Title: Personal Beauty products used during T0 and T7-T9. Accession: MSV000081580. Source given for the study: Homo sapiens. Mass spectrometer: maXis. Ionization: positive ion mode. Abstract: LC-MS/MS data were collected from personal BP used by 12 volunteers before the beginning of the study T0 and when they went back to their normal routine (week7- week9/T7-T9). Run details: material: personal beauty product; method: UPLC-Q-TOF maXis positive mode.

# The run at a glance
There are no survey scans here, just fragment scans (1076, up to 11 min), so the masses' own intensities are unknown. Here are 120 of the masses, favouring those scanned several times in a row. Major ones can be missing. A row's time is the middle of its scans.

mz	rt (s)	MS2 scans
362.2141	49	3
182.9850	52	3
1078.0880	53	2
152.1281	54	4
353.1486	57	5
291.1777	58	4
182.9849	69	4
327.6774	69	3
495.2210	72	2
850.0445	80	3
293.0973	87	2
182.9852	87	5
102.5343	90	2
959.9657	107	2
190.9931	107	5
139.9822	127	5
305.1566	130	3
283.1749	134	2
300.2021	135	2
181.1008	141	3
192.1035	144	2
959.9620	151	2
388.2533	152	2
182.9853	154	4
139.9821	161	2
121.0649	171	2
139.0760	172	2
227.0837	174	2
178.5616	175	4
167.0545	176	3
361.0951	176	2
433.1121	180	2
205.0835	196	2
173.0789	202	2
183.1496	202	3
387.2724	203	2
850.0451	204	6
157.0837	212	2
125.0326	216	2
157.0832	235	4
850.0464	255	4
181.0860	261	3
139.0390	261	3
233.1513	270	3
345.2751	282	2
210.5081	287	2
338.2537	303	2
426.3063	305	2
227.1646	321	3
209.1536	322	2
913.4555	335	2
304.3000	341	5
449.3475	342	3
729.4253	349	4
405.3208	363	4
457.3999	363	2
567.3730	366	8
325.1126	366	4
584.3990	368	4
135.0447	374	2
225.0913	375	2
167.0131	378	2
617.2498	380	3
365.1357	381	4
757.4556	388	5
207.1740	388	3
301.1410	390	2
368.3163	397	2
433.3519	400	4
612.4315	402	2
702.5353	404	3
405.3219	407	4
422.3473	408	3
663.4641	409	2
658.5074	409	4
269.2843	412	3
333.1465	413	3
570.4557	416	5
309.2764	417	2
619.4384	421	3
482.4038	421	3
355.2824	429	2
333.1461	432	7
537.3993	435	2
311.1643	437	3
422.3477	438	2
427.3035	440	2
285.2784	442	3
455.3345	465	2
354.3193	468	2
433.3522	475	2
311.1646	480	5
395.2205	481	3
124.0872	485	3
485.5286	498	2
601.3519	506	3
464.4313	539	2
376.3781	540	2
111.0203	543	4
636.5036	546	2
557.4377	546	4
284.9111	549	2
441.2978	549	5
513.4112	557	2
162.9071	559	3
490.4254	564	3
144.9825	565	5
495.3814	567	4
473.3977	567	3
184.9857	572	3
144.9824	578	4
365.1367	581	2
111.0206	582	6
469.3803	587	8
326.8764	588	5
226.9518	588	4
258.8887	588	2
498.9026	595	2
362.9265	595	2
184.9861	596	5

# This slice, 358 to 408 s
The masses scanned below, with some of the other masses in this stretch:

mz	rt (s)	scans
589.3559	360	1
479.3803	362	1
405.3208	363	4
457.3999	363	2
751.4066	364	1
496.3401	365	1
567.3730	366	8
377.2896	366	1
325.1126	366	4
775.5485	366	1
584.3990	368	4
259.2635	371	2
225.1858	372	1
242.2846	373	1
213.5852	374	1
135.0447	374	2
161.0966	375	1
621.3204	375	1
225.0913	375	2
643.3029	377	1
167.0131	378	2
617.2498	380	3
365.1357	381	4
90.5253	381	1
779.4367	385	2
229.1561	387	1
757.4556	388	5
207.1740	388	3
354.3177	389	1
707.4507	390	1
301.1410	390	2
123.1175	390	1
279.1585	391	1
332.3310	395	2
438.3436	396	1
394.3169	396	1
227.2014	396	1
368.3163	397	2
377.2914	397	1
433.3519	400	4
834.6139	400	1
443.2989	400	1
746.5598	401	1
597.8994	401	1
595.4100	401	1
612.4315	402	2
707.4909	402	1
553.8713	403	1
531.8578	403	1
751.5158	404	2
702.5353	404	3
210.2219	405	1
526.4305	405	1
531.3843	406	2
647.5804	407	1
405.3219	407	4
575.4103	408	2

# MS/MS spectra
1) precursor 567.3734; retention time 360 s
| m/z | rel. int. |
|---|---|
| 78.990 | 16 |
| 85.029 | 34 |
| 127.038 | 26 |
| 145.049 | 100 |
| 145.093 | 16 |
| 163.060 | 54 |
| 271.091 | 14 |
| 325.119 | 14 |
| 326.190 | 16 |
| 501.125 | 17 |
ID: Tentative composition C28H55O11+.
Peaks:
85.029: C4H5O2+
127.038: C6H7O3+
145.049: C6H9O4+
163.060: C6H11O5+

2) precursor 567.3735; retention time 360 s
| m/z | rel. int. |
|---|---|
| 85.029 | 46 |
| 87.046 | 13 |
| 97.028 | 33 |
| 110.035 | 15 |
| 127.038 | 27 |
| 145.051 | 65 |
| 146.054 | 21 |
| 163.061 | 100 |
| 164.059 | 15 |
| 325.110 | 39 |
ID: Likely formula C28H54O11 ([M+H]+, ion C28H55O11+).
Chance of each structure for C28H54O11 [M+H]+:
CCCCCCCCCCCCCCCCOC1OC(CO)C(OC2OC(CO)C(O)C(O)C2O)C(O)C1O: 0.11
CCCCCCCCCCCCCCCCOC1OC(CO)C(O)C(O)C1OC1OC(CO)C(O)C(O)C1O: 0.09
other: 0.80
Peaks:
85.029: C4H5O2+
97.028: C5H5O2+
127.038: C6H7O3+
145.051: C6H9O4+
163.061: C6H11O5+
325.110: C12H21O10+

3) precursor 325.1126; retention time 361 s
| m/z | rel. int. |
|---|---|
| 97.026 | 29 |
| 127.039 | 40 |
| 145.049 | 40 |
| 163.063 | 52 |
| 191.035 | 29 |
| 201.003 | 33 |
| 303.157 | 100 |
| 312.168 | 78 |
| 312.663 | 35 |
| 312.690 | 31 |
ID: Tentative composition C12H21O10+. Much of the strong signal is not assigned to this ion.

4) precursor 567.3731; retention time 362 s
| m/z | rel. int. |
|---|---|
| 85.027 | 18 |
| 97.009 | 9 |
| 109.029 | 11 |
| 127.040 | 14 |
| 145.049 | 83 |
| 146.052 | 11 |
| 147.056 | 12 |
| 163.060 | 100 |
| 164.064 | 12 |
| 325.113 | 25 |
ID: Likely formula C28H54O11 ([M+H]+, ion C28H55O11+).
Chance of each structure for C28H54O11 [M+H]+:
CCCCCCCCCCCCCCCCOC1OC(CO)C(OC2OC(CO)C(O)C(O)C2O)C(O)C1O: 0.11
CCCCCCCCCCCCCCCCOC1OC(CO)C(O)C(O)C1OC1OC(CO)C(O)C(O)C1O: 0.09
other: 0.80
Peaks:
85.027: C4H5O2+
109.029: C6H5O2+
145.049: C6H9O4+
163.060: C6H11O5+
325.113: C12H21O10+

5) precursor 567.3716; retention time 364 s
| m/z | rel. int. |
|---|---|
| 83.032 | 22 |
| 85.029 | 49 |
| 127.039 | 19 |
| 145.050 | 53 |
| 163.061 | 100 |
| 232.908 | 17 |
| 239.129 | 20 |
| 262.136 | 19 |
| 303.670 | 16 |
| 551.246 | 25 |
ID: Likely formula C28H54O11 ([M+H]+, ion C28H55O11+). A better scan would help confirm this.
Chance of each structure for C28H54O11 [M+H]+:
CCCCCCCCCCCCCCCCOC1OC(CO)C(OC2OC(CO)C(O)C(O)C2O)C(O)C1O: 0.10
CCCCCCCCCCCCCCCCOC1OC(CO)C(O)C(O)C1OC1OC(CO)C(O)C(O)C1O: 0.08
other: 0.82
Peaks:
85.029: C4H5O2+
127.039: C6H7O3+
145.050: C6H9O4+
163.061: C6H11O5+
239.129: C13H19O4+

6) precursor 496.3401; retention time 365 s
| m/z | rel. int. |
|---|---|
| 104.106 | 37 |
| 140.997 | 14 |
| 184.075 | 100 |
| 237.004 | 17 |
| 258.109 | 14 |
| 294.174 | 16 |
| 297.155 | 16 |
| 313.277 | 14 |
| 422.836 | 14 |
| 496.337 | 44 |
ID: Fragments are those of a lysophosphatidylcholine. Mass fits LPC 16:0, C24H50NO7P, as [M+H]+.
Peaks:
104.106: C5H14NO+
258.109: C8H21NO6P+
496.337: C24H51NO7P+ (precursor)

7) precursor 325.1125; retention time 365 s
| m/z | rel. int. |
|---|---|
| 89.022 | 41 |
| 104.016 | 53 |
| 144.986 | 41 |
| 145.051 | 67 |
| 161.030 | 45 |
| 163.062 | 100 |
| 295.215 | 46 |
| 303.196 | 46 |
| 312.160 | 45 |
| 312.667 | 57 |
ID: Tentative composition C12H21O10+. Much of the strong signal is not assigned to this ion.

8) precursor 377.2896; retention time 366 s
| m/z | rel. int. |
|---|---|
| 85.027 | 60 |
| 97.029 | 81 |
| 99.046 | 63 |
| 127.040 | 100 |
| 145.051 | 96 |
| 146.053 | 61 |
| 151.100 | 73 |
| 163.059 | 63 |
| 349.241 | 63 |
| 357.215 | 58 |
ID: Tentative composition C20H41O6+. Much of the strong signal is not assigned to this ion.

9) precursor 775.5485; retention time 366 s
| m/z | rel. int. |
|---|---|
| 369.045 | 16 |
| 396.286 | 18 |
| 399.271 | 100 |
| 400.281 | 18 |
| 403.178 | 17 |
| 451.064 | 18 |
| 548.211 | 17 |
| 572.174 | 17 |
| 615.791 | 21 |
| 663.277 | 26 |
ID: Tentative composition C40H80NaO12+. This ion alone may not settle the call. Much of the strong signal is not assigned to this ion.

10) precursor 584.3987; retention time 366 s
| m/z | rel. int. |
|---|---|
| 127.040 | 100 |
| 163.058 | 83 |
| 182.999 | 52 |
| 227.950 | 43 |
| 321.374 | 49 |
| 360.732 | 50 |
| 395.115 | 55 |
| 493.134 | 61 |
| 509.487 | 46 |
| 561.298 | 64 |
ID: Appears at about the same time as scan 2, and together they fit one molecule, C28H54O11, as [M+H]+ there and [M+NH4]+ here. That would make the ion C28H58NO11+.

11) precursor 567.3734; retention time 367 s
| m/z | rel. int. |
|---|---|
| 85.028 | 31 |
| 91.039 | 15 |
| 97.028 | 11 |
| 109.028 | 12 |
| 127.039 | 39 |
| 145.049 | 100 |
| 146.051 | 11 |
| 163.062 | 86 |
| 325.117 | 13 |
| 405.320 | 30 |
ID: Likely formula C28H54O11 ([M+H]+, ion C28H55O11+).
Chance of each structure for C28H54O11 [M+H]+:
CCCCCCCCCCCCCCCCOC1OC(CO)C(OC2OC(CO)C(O)C(O)C2O)C(O)C1O: 0.11
CCCCCCCCCCCCCCCCOC1OC(CO)C(O)C(O)C1OC1OC(CO)C(O)C(O)C1O: 0.09
other: 0.80
Peaks:
85.028: C4H5O2+
91.039: C3H7O3+
97.028: C5H5O2+
109.028: C6H5O2+
127.039: C6H7O3+
145.049: C6H9O4+
405.320: C22H45O6+

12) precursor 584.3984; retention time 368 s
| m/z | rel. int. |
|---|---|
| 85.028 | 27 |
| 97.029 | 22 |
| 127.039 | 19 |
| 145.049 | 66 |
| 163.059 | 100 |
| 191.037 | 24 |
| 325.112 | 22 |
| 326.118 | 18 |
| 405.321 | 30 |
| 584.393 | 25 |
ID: Elutes with scan 2, and together they fit one molecule, C28H54O11, as [M+H]+ there and [M+NH4]+ here. So this ion is probably C28H58NO11+.
Chance of each structure for C28H54O11 [M+NH4]+:
CCCCCCCCCCCCCCCCOC1OC(CO)C(OC2OC(CO)C(O)C(O)C2O)C(O)C1O: 0.38
CCCCCCCCCCCCCCCCOC1OC(CO)C(O)C(O)C1OC1OC(CO)C(O)C(O)C1O: 0.04
other: 0.58
Peaks:
85.028: C4H5O2+
97.029: C5H5O2+
127.039: C6H7O3+
145.049: C6H9O4+
163.059: C6H11O5+
405.321: C22H45O6+

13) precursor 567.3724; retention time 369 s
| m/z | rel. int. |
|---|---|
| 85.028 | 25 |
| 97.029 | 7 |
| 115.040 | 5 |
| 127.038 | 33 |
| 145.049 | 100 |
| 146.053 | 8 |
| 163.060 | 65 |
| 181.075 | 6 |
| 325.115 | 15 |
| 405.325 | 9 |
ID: Likely formula C28H54O11 ([M+H]+, ion C28H55O11+).
Chance of each structure for C28H54O11 [M+H]+:
CCCCCCCCCCCCCCCCOC1OC(CO)C(OC2OC(CO)C(O)C(O)C2O)C(O)C1O: 0.11
CCCCCCCCCCCCCCCCOC1OC(CO)C(O)C(O)C1OC1OC(CO)C(O)C(O)C1O: 0.09
other: 0.80
Peaks:
85.028: C4H5O2+
97.029: C5H5O2+
115.040: C5H7O3+
127.038: C6H7O3+
145.049: C6H9O4+
163.060: C6H11O5+
325.115: C12H21O10+

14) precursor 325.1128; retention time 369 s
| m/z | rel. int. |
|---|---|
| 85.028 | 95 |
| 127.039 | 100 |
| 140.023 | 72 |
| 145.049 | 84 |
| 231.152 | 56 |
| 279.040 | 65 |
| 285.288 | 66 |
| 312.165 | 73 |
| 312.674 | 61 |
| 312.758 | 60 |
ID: Tentative composition C12H21O10+. Much of the strong signal is not assigned to this ion.

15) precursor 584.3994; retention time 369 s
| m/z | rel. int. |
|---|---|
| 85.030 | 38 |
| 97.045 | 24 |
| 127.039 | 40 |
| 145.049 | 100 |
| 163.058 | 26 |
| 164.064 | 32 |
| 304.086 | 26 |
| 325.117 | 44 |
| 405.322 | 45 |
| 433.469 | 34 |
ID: Elutes with scan 2, and the two masses fit one molecule, C28H54O11, as [M+H]+ there and [M+NH4]+ here. The ion is then C28H58NO11+.

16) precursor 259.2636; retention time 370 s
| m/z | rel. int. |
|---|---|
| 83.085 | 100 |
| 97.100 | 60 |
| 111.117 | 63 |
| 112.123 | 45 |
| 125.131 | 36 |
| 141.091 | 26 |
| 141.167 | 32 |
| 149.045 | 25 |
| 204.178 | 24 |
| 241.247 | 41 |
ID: Tentative composition C16H35O2+. Much of the strong signal is not assigned to this ion.

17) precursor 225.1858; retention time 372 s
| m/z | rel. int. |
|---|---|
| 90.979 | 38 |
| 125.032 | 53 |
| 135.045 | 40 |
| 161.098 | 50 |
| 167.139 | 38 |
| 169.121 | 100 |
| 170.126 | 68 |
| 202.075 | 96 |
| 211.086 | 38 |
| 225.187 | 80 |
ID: Tentative composition C14H25O2+. Much of the strong signal is not assigned to this ion.

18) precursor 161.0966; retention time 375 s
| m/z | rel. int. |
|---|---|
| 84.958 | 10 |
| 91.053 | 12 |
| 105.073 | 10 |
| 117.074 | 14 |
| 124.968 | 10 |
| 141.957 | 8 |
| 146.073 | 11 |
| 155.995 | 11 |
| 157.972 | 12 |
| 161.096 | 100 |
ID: Tentative composition C11H13O+.

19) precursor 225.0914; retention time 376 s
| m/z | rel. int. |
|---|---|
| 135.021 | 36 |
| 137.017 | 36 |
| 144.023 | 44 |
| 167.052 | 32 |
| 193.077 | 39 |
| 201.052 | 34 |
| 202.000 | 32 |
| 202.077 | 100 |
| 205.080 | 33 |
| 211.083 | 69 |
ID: Unknown.

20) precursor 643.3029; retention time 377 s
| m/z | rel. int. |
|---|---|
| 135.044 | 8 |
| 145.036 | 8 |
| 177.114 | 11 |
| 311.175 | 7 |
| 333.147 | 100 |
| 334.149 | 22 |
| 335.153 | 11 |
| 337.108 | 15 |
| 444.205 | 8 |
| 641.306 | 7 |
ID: Tentative composition C40H44NaO6+.
Peaks:
135.044: C8H7O2+
337.108: C20H17O5+

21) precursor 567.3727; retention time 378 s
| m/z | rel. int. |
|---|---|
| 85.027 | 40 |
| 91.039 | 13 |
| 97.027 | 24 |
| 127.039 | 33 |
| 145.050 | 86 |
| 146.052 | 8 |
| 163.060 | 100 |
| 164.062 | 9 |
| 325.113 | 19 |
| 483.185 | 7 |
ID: Likely formula C28H54O11 ([M+H]+, ion C28H55O11+).
Chance of each structure for C28H54O11 [M+H]+:
CCCCCCCCCCCCCCCCOC1OC(CO)C(OC2OC(CO)C(O)C(O)C2O)C(O)C1O: 0.11
CCCCCCCCCCCCCCCCOC1OC(CO)C(O)C(O)C1OC1OC(CO)C(O)C(O)C1O: 0.09
other: 0.80
Peaks:
85.027: C4H5O2+
91.039: C3H7O3+
97.027: C5H5O2+
127.039: C6H7O3+
145.050: C6H9O4+
163.060: C6H11O5+
325.113: C12H21O10+

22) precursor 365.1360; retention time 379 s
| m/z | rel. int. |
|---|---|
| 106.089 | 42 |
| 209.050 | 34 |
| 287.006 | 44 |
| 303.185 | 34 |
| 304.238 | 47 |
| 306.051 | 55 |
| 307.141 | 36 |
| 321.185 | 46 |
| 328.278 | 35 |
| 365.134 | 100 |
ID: The ion is C20H22NaO5+. This ion alone may not settle the call. Much of the strong signal is not assigned to this ion.

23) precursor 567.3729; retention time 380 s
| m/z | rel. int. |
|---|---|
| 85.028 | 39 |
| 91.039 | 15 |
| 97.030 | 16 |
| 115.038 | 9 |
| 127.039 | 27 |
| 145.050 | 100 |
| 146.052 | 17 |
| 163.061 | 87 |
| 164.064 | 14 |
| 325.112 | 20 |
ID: Likely formula C28H54O11 ([M+H]+, ion C28H55O11+).
Chance of each structure for C28H54O11 [M+H]+:
CCCCCCCCCCCCCCCCOC1OC(CO)C(OC2OC(CO)C(O)C(O)C2O)C(O)C1O: 0.11
CCCCCCCCCCCCCCCCOC1OC(CO)C(O)C(O)C1OC1OC(CO)C(O)C(O)C1O: 0.09
other: 0.80
Peaks:
85.028: C4H5O2+
91.039: C3H7O3+
115.038: C5H7O3+
127.039: C6H7O3+
145.050: C6H9O4+
163.061: C6H11O5+
325.112: C12H21O10+

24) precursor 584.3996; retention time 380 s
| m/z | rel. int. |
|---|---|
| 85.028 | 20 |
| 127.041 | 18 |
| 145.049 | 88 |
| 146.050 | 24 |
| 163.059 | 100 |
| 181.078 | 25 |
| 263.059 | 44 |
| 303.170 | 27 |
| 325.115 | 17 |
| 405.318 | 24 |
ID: This mass peaks at the same time as that of scan 2, and together they fit one molecule, C28H54O11, as [M+H]+ there and [M+NH4]+ here. That would make the ion C28H58NO11+.
Peaks:
85.028: C4H5O2+
145.049: C6H9O4+
163.059: C6H11O5+
263.059: C6H15O11+
405.318: C22H45O6+

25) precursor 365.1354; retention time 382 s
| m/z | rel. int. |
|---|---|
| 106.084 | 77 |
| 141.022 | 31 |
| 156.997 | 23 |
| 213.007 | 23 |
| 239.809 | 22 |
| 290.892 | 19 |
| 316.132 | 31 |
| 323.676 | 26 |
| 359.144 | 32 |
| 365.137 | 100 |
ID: Tentative composition C20H22NaO5+. This ion alone may not settle the call. Much of the strong signal is not assigned to this ion.

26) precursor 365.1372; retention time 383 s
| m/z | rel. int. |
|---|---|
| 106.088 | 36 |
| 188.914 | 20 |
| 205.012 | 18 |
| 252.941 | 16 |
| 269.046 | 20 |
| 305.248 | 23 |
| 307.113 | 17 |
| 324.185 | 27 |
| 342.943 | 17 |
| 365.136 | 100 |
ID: Tentative composition C20H22NaO5+. This ion alone may not settle the call. Much of the strong signal is not assigned to this ion.

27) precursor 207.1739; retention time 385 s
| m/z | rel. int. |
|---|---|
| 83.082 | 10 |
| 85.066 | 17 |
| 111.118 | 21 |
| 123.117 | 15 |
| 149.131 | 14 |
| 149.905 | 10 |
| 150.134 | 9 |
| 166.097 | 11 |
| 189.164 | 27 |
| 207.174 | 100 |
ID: The ion is C14H23O+.

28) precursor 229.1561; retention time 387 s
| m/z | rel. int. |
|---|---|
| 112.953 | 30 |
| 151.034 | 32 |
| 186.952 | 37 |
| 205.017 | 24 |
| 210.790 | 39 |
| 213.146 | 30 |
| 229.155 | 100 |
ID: The ion is C14H22NaO+. This ion alone may not settle the call. Much of the strong signal is not assigned to this ion.

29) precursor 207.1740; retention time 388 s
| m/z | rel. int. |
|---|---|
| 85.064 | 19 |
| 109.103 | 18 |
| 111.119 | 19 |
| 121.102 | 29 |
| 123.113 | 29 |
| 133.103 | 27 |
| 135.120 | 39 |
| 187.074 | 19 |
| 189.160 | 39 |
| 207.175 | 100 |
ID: The ion is C14H23O+. Much of the strong signal is not assigned to this ion.

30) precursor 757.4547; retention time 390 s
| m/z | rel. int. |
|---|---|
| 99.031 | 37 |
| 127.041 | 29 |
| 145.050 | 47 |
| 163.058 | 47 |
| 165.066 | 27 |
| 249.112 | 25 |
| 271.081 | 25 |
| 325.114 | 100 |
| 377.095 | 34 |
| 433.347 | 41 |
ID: Losses from the precursor: C12H20O10 to 433.347.

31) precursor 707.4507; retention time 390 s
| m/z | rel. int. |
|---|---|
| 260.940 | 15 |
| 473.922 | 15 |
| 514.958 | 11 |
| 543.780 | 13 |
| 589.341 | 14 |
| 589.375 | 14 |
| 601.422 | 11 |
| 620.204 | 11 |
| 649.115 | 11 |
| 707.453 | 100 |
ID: Tentative composition C34H68NaO13+. This ion alone may not settle the call.

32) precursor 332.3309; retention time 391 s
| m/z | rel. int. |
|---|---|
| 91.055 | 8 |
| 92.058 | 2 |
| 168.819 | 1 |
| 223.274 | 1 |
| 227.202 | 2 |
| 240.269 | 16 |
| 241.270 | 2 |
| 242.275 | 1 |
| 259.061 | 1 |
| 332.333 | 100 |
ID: Tentatively Benzyl-dimethyl-tetradecylammonium, CCCCCCCCCCCCCC[N+](C)(C)Cc1ccccc1 or a related isomer (C23H42N, [M]+). Class: Benzene and substituted derivatives. A better scan would help confirm this.
Peaks:
91.055: C7H7+
240.269: C16H34N+ loss of C7H8
332.333: C23H42N+ (precursor)

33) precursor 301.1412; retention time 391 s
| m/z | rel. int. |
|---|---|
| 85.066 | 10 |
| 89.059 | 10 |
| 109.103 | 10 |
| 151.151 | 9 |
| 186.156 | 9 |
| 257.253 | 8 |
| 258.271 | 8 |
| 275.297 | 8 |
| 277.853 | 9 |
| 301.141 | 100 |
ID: The ion is C16H22NaO4+. This ion alone may not settle the call.

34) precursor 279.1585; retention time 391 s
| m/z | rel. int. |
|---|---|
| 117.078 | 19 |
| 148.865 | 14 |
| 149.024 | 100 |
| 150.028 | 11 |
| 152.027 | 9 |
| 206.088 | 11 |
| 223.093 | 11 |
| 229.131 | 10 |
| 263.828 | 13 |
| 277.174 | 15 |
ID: Tentatively Dibutyl phthalate, CCCCOC(=O)c1ccccc1C(=O)OCCCC or a related isomer (C16H22O4, [M+H]+). Class: Benzene and substituted derivatives.
Chance of each structure for C16H22O4 [M+H]+:
Dibutyl phthalate, CCCCOC(=O)c1ccccc1C(=O)OCCCC: 0.30
other: 0.70
Peaks:
149.024: C8H5O3+

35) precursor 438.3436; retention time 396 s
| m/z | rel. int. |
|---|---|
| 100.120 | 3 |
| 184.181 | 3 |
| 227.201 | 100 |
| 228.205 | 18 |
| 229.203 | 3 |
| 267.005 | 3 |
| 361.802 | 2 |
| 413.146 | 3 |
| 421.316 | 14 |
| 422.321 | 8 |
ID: Likely CCCCCCCCCCCC(=O)OCCOCCOCCOCCOCCO or a close isomer (C22H44O7, [M+NH4]+). Class: Fatty Acyls.
Peaks:
227.201: C14H27O2+
421.316: C22H45O7+ loss of NH3

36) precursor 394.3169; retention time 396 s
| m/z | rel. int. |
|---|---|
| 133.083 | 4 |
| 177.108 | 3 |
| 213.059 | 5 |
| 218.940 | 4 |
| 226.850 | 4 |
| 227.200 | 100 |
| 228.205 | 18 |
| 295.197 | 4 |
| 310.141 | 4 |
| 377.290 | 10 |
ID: The ion is C20H44NO6+. Much of the strong signal is not assigned to this ion.

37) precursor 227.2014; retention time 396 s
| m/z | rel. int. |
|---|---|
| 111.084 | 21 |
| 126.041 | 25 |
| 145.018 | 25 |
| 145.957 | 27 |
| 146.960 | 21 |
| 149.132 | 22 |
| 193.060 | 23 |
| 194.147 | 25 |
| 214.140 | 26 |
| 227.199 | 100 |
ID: Tentative composition C14H27O2+. A better scan would help confirm this. Much of the strong signal is not assigned to this ion.

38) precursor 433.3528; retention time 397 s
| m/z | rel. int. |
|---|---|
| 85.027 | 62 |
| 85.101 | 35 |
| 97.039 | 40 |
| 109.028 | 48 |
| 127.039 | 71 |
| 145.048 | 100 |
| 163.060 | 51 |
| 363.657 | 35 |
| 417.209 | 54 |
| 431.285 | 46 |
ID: Tentative composition C24H49O6+. Much of the strong signal is not assigned to this ion.

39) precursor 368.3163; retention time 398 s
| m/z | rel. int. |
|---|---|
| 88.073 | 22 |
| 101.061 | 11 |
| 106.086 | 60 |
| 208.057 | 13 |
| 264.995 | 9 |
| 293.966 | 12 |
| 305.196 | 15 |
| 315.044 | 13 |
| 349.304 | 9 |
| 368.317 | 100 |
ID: A weak lead: FA 18:2 amide of diethanolamine, C22H41NO3, [M+H]+.

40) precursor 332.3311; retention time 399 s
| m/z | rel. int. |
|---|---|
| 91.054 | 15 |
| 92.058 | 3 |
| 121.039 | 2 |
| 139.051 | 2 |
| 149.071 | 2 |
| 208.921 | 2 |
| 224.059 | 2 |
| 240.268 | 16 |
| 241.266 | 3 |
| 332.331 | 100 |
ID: Tentatively Benzyl-dimethyl-tetradecylammonium, CCCCCCCCCCCCCC[N+](C)(C)Cc1ccccc1 or a related isomer (C23H42N, [M]+). Class: Benzene and substituted derivatives.
Peaks:
91.054: C7H7+
240.268: C16H34N+ loss of C7H8
332.331: C23H42N+ (precursor)

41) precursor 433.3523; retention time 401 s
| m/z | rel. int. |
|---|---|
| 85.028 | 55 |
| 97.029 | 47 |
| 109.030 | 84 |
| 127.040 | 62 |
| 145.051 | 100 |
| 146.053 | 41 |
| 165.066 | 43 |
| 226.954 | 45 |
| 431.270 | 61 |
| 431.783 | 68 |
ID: Tentative composition C24H49O6+. A better scan would help confirm this. Much of the strong signal is not assigned to this ion.

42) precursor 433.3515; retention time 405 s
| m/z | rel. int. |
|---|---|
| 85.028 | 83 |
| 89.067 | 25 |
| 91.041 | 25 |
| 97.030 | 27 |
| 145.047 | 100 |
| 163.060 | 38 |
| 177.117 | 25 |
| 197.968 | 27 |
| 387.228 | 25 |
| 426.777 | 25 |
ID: Tentative composition C24H49O6+. Much of the strong signal is not assigned to this ion.

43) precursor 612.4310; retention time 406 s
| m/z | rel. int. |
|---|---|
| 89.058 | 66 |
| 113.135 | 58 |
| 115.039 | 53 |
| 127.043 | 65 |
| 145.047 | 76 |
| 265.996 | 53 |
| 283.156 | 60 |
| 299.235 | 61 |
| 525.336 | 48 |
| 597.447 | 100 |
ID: Small ions: 115.039 C5H7O3+, 89.058 C4H9O2+. Often a marker: 89.058 (polyethylene glycol unit); isomers are possible.

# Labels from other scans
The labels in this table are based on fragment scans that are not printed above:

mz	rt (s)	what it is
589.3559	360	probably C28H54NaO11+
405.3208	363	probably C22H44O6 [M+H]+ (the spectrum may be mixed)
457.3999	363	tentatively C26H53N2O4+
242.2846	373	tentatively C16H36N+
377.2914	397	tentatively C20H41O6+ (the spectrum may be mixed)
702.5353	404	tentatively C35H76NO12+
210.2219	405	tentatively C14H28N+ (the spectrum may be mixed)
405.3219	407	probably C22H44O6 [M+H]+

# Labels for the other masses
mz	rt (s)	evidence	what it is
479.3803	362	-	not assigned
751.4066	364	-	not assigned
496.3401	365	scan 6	LPC 16:0, C24H50NO7P [M+H]+
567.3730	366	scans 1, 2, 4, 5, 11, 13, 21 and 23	probably C28H54O11 [M+H]+
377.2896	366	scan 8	tentatively C20H41O6+ (the spectrum may be mixed)
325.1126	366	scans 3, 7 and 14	tentatively C12H21O10+ (the spectrum may be mixed)
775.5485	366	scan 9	tentatively C40H80NaO12+ (the spectrum may be mixed)
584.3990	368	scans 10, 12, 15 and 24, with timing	probably [M+NH4]+ of the molecule that gives 567.3730 (C28H54O11)
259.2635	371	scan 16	tentatively C16H35O2+ (the spectrum may be mixed)
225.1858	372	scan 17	tentatively C14H25O2+ (the spectrum may be mixed)
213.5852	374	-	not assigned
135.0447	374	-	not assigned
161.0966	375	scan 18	tentatively C11H13O+
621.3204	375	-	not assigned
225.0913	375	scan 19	not assigned
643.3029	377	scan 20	tentatively C40H44NaO6+
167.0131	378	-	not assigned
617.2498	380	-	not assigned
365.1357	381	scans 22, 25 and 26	probably C20H22NaO5+ (the spectrum may be mixed)
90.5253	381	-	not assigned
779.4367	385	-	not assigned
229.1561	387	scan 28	probably C14H22NaO+ (the spectrum may be mixed)
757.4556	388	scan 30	not assigned
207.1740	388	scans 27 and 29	probably C14H23O+
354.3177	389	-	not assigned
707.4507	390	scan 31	tentatively C34H68NaO13+
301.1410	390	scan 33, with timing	probably [M+Na]+ of the molecule that gives 279.1585 (tentatively Dibutyl phthalate or an isomer), usually a lab contaminant
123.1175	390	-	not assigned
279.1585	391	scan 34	tentatively Dibutyl phthalate or an isomer, C16H22O4 [M+H]+, usually a lab contaminant
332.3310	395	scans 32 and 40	tentatively Benzyl-dimethyl-tetradecylammonium or an isomer, C23H42N [M]+, usually a lab contaminant
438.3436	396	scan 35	likely CCCCCCCCCCCC(=O)OCCOCCOCCOCCOCCO or an isomer, C22H44O7 [M+NH4]+, usually a lab contaminant
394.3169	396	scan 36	probably C20H44NO6+ (the spectrum may be mixed)
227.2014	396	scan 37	tentatively C14H27O2+ (the spectrum may be mixed)
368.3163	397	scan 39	tentatively FA 18:2 amide of diethanolamine, C22H41NO3 [M+H]+, usually a lab contaminant
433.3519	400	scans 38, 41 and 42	tentatively C24H49O6+ (the spectrum may be mixed)
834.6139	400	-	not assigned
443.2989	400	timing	probably [M+Na]+ of the molecule that gives 438.3436 (likely CCCCCCCCCCCC(=O)OCCOCCOCCOCCOCCO or an isomer), usually a lab contaminant
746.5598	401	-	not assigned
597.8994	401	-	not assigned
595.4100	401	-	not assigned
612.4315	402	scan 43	not assigned
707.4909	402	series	likely a PEG-type polymer or detergent, in a series with steps of C2H4O
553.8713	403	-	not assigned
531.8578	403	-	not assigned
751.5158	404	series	likely a PEG-type polymer or detergent, in a series with steps of C2H4O
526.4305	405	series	likely a PEG-type polymer or detergent, in a series with steps of C2H4O
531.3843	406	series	likely a PEG-type polymer or detergent, in a series with steps of C2H4O
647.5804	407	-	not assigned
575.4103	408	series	likely a PEG-type polymer or detergent, in a series with steps of C2H4O

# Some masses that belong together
- At 366 s, 2 masses probably come from one molecule, C28H54O11: 567.3730 [M+H]+ and 584.3990 [M+NH4]+.
- At 391 s, 2 masses probably come from one molecule, tentatively Dibutyl phthalate or an isomer (C16H22O4), usually a lab contaminant: 279.1585 [M+H]+ and 301.1410 [M+Na]+.
- At 396 s, 2 masses probably come from one molecule, likely CCCCCCCCCCCC(=O)OCCOCCOCCOCCOCCO or an isomer (C22H44O7), usually a lab contaminant: 438.3436 [M+NH4]+ and 443.2989 [M+Na]+.